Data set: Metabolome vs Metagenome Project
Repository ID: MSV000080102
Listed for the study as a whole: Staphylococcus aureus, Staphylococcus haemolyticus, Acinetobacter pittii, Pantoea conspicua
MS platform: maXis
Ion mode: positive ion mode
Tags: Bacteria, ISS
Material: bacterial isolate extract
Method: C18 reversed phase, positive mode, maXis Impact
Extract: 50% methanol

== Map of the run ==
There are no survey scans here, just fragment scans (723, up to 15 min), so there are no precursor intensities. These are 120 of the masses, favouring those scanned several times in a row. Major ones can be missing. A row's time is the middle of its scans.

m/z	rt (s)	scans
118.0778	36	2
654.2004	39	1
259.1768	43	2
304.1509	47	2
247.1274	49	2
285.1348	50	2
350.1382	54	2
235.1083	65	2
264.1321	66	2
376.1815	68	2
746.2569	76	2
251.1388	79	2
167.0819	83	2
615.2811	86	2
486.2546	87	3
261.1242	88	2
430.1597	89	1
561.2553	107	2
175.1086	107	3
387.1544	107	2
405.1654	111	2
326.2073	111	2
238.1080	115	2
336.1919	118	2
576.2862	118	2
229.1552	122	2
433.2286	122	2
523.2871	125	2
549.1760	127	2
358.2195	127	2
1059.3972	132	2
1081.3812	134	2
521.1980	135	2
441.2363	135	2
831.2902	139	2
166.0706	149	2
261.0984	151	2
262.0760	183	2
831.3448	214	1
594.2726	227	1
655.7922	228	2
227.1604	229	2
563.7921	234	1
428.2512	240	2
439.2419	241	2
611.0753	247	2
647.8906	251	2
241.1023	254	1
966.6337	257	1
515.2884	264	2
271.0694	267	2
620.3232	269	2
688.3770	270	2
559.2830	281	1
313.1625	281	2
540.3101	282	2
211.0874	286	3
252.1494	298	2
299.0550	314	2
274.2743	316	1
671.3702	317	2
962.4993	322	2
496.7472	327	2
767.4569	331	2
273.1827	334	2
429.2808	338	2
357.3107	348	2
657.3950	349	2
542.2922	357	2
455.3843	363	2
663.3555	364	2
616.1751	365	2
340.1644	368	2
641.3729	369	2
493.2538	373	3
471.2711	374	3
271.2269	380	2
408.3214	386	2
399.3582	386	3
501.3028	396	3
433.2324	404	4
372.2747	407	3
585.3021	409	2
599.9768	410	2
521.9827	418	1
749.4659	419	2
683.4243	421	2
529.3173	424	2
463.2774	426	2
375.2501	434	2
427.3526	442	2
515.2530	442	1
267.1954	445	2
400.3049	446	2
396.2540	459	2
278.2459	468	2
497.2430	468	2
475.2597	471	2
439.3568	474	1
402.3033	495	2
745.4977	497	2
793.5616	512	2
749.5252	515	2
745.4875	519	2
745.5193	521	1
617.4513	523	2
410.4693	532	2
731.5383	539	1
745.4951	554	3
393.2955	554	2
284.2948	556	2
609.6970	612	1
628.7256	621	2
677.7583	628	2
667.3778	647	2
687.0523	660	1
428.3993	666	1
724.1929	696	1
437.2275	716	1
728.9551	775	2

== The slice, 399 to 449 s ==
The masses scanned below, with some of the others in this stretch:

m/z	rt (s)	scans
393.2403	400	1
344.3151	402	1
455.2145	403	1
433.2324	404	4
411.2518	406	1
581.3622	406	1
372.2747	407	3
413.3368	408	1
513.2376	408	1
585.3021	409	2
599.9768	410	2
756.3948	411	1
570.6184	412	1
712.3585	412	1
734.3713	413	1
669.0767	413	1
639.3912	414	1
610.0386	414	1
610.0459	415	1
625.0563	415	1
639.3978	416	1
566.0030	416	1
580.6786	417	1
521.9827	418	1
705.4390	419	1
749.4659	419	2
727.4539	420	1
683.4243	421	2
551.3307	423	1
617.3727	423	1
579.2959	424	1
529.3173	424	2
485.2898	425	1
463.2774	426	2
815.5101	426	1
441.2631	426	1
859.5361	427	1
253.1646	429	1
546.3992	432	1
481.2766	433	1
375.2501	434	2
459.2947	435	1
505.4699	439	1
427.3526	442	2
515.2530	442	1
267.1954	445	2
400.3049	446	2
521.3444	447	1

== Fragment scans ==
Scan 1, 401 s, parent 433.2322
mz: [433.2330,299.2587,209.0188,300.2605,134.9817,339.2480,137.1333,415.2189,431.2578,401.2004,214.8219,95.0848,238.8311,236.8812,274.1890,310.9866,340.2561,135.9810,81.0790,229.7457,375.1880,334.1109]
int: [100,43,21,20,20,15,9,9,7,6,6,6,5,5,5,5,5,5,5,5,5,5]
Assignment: C19H39NaO7P+; most likely C19H39O7P as [M+Na]+. No structure assigned. Another ion of the same compound would help confirm this. (p = 0.71).
Peaks: 95.0848 = C7H11+ | 134.9817 = CH5NaO4P+ | 137.1333 = C10H17+ | 209.0188 = C4H11NaO6P+ | 299.2587 = C18H35O3+ | 375.1880 = C16H33NaO6P+ | 415.2189 = C19H37NaO6P+ | 433.2330 = C19H39NaO7P+ precursor

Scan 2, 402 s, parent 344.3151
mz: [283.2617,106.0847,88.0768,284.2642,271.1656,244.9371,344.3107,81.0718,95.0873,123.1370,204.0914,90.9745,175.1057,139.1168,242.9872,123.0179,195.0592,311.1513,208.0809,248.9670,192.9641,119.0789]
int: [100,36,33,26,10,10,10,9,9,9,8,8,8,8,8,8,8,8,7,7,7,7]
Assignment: Composition C20H42NO3+; not identified further. (p = 0.99).
Peaks: 283.2617 = C18H35O2+

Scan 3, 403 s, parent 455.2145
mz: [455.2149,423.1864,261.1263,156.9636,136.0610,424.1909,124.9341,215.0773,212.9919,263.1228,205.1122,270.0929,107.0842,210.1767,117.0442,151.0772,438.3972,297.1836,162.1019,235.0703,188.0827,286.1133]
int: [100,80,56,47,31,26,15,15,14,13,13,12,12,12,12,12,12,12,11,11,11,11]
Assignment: Comes out with scan 1, and the two masses fit one molecule, C19H39O7P, as [M+Na]+ there and [M+2Na-H]+ here. Without that clue: Losses from the precursor: CH4O to 423.1864. By mass alone: 162.1019 C9H12N3+, 117.0442 C7H5N2+.

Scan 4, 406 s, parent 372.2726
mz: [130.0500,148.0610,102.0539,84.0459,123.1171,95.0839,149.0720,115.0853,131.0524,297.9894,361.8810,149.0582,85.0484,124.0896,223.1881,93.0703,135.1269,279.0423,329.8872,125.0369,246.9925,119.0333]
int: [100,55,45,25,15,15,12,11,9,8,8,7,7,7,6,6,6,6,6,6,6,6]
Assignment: Composition C20H38NO5+; not identified further. (p = 0.92).
Peaks: 93.0703 = C7H9+ | 102.0539 = C4H8NO2+ | 119.0333 = C4H7O4+ | 123.1171 = C9H15+ | 130.0500 = C5H8NO3+ | 148.0610 = C5H10NO4+

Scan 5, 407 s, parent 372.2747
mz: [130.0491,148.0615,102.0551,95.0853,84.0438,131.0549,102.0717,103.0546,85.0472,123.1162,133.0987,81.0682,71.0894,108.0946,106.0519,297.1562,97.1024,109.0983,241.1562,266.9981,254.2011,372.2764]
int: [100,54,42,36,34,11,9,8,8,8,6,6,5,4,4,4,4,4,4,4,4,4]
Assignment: Composition C20H38NO5+; not identified further. This scan alone may not settle the call. (p = 0.98).
Peaks: 84.0438 = C4H6NO+ | 95.0853 = C7H11+ | 102.0551 = C4H8NO2+ | 103.0546 = C8H7+ | 123.1162 = C9H15+ | 130.0491 = C5H8NO3+ | 372.2764 = C20H38NO5+ precursor

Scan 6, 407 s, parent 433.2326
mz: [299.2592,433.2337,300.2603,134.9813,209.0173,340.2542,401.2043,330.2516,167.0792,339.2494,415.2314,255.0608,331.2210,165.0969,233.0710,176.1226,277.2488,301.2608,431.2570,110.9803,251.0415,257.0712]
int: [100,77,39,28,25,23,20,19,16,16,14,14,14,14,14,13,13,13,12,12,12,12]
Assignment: Ion formula probably C19H39NaO7P+. Another ion of the same compound would help confirm this.

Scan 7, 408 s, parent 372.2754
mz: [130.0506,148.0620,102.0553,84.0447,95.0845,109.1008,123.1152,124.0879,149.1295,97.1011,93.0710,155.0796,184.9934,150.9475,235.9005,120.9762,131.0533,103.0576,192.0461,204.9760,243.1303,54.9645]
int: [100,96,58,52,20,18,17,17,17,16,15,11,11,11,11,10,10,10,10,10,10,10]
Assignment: Composition C20H38NO5+; not identified further. (p = 1.00).
Peaks: 84.0447 = C4H6NO+ | 95.0845 = C7H11+ | 97.1011 = C7H13+ | 102.0553 = C4H8NO2+ | 109.1008 = C8H13+ | 130.0506 = C5H8NO3+

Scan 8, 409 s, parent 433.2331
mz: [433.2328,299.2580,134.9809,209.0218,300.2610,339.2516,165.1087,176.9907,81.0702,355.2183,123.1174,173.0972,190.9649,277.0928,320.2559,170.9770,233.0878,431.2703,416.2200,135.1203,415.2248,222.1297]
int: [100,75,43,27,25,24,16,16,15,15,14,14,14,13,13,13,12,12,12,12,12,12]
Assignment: By mass alone: 123.1174 C9H15+, 81.0702 C6H9+.

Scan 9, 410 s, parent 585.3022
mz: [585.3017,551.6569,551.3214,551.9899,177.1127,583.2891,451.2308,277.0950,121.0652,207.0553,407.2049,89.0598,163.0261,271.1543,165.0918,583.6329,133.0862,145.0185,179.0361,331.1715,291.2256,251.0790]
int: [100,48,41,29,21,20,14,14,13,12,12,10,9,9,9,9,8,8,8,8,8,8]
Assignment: By mass alone: 165.0918 C10H13O2+, 133.0862 C6H13O3+, 121.0652 C8H9O+, 89.0598 C4H9O2+. Often a marker: 133.0862 (polyethylene glycol unit), 89.0598 (polyethylene glycol unit); isomers are possible.

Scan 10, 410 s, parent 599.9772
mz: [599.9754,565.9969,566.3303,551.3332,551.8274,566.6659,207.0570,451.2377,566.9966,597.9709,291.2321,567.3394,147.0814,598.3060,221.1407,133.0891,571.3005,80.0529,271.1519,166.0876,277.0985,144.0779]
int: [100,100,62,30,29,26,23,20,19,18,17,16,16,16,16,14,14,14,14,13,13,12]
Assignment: Unassigned.

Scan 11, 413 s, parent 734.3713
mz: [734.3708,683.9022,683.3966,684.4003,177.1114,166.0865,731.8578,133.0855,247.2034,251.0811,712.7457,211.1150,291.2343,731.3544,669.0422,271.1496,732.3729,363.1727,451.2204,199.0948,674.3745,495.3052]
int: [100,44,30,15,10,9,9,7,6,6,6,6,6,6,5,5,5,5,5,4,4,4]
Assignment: Unknown.

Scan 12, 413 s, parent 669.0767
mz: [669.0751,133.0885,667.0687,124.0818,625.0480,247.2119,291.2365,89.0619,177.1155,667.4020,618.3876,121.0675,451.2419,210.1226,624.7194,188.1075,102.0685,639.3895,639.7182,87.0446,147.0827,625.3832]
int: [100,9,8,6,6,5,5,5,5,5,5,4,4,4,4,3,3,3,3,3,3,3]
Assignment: By mass alone: 87.0446 C4H7O2+.

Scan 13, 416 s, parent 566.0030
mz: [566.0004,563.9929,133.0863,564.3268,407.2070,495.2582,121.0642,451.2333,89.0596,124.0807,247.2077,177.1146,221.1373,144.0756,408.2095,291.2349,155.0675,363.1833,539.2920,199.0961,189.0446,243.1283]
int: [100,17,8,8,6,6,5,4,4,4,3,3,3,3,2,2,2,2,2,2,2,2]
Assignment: By mass alone: 144.0756 C5H10N3O2+, 133.0863 C6H13O3+, 89.0596 C4H9O2+. Often a marker: 133.0863 (polyethylene glycol unit), 89.0596 (polyethylene glycol unit); isomers are possible.

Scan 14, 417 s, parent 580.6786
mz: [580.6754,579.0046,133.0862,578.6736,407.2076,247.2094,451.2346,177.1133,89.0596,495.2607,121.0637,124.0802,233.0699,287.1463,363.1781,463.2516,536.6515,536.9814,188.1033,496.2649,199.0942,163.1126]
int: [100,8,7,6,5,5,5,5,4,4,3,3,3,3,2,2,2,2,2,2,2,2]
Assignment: By mass alone: 133.0862 C6H13O3+, 89.0596 C4H9O2+. Often a marker: 133.0862 (polyethylene glycol unit), 89.0596 (polyethylene glycol unit); isomers are possible.

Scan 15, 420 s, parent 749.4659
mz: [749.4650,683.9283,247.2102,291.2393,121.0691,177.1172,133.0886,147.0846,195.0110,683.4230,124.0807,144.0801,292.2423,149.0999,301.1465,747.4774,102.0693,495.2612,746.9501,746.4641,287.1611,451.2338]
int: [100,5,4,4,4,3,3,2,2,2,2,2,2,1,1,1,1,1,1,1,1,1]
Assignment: By mass alone: 144.0801 C10H10N+.

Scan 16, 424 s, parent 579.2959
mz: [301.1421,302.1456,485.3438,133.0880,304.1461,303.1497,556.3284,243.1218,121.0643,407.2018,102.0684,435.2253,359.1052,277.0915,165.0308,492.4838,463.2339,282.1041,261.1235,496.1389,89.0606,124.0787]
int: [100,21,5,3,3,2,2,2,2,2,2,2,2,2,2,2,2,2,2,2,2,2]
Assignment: Composition C32H44NaO8+; not identified further. (p = 0.91)

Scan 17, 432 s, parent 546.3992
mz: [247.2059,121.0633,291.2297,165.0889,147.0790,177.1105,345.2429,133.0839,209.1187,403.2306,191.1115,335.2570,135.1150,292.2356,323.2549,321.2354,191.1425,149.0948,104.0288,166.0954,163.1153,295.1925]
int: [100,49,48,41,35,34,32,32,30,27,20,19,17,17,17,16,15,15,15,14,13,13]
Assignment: Ion formula probably C29H56NO8+. This scan alone may not settle the call.

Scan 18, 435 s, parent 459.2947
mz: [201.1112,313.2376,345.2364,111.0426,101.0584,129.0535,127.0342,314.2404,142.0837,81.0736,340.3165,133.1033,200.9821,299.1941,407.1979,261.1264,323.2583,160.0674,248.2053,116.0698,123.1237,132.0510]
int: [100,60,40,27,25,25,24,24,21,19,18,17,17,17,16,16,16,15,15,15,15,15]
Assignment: Losses from the precursor: C6H10O4 to 313.2376. By mass alone: 116.0698 C5H10NO2+.

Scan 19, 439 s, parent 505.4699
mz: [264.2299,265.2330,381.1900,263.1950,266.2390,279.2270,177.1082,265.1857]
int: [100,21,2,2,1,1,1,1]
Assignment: Ion formula probably C30H62N2NaO2+. Another ion of the same compound would help confirm this. (p = 0.55).
Peaks: 264.2299 = C15H31NNaO+

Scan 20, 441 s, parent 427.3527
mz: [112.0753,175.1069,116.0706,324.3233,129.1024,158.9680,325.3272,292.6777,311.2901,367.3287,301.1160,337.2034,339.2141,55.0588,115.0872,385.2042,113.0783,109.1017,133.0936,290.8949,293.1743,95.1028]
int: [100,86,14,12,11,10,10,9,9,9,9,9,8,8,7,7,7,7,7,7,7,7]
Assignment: C24H47N2O4+; most likely C24H46N2O4 as [M+H]+. No structure assigned. (p = 0.81).
Peaks: 109.1017 = C8H13+ | 112.0753 = C6H10NO+ | 115.0872 = C5H11N2O+ | 116.0706 = C5H10NO2+ | 129.1024 = C6H13N2O+ | 175.1069 = C7H15N2O3+
Chance of each structure for C24H46N2O4 [M+H]+: 6-(dodecanoylamino)-2-(hexanoylamino)hexanoic acid, CCCCCCCCCCCC(=O)NCCCCC(NC(=O)CCCCC)C(=O)O 0.20 | 2-acetamido-6-(hexadecanoylamino)hexanoic acid, CCCCCCCCCCCCCCCC(=O)NCCCCC(NC(C)=O)C(=O)O 0.15 | other 0.65

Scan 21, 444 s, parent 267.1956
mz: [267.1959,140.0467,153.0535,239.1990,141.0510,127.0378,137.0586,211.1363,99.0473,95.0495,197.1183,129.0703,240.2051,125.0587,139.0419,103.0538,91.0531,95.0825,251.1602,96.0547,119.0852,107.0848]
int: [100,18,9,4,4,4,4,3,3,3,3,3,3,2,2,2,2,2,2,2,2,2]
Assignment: Composition C16H27O3+; not identified further. (p = 0.97).
Peaks: 91.0531 = C7H7+ | 95.0495 = C6H7O+ | 103.0538 = C8H7+ | 107.0848 = C8H11+ | 119.0852 = C9H11+ | 125.0587 = C7H9O2+ | 129.0703 = C10H9+ | 137.0586 = C8H9O2+ | 140.0467 = C7H8O3+• | 153.0535 = C8H9O3+ | 239.1990 = C15H27O2+ | 267.1959 = C16H27O3+ precursor
Chance of each structure for C16H26O3 [M+H]+: 4-hydroxy-6-(2-methyldecyl)-pyran-2-one, CCCCCCCCC(C)Cc1cc(O)cc(=O)o1 0.21 | 4-hydroxy-6-undecylpyran-2-one, CCCCCCCCCCCc1cc(O)cc(=O)o1 0.05 | 3-hexyl-4-hydroxy-6-pentyl-2H-pyran-2-one, CCCCCCc1c(O)cc(CCCCC)oc1=O 0.05 | other 0.69

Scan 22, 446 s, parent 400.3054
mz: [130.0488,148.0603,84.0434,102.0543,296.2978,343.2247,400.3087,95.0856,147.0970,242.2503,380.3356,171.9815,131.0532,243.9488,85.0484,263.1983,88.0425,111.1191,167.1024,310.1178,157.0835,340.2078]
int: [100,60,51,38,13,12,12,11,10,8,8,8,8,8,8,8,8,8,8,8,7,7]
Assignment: C22H42NO5+; most likely C22H41NO5 as [M+H]+. No structure assigned. (p = 0.85).
Peaks: 84.0434 = C4H6NO+ | 95.0856 = C7H11+ | 102.0543 = C4H8NO2+ | 130.0488 = C5H8NO3+ | 148.0603 = C5H10NO4+ | 400.3087 = C22H42NO5+ precursor
Chance of each structure for C22H41NO5 [M+H]+: 2-(heptadecanoylamino)pentanedioic acid, CCCCCCCCCCCCCCCCC(=O)NC(CCC(=O)O)C(=O)O (in silico) 0.08 | other 0.92

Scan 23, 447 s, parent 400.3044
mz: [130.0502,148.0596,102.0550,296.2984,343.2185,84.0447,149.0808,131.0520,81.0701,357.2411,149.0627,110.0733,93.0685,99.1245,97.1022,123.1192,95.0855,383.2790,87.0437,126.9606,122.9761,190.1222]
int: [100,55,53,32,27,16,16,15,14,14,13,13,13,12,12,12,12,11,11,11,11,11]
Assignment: Composition C22H42NO5+; not identified further. (p = 0.98).
Peaks: 81.0701 = C6H9+ | 84.0447 = C4H6NO+ | 87.0437 = C4H7O2+ | 95.0855 = C7H11+ | 102.0550 = C4H8NO2+ | 130.0502 = C5H8NO3+ | 148.0596 = C5H10NO4+ | 149.0808 = C6H13O4+ | 190.1222 = C12H16NO+ | 383.2790 = C22H39O5+

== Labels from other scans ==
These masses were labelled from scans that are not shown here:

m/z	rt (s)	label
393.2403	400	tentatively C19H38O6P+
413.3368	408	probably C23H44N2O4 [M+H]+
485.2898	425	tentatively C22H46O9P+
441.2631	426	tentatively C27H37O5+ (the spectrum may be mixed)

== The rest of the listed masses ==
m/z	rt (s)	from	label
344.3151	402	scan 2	C20H42NO3+
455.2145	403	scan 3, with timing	probably [M+2Na-H]+ of the molecule that gives 433.2324 (C19H39O7P)
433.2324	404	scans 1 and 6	probably C19H39O7P [M+Na]+
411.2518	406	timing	probably [M+H]+ of the molecule that gives 433.2324 (C19H39O7P)
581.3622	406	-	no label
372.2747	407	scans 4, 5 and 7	C20H38NO5+
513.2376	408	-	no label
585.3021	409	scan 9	no label
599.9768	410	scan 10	no label
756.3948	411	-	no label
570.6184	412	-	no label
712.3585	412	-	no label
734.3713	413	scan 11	no label
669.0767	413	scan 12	no label
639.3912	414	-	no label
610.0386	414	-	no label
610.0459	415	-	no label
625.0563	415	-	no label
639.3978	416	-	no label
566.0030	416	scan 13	no label
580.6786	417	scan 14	no label
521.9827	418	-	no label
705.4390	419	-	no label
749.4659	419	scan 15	no label
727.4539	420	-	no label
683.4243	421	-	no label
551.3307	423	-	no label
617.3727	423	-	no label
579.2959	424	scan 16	C32H44NaO8+
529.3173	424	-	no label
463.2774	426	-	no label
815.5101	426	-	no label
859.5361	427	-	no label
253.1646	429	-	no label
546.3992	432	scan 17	tentatively C29H56NO8+
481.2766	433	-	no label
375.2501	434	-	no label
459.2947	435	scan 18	no label
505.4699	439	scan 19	tentatively C30H62N2NaO2+
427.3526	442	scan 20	probably C24H46N2O4 [M+H]+
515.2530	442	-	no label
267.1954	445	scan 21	C16H27O3+
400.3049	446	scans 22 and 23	probably C22H41NO5 [M+H]+
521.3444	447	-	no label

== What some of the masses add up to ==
- At 404 s, 3 masses probably come from one molecule, C19H39O7P: 433.2324 [M+Na]+, 411.2518 [M+H]+ and 455.2145 [M+2Na-H]+.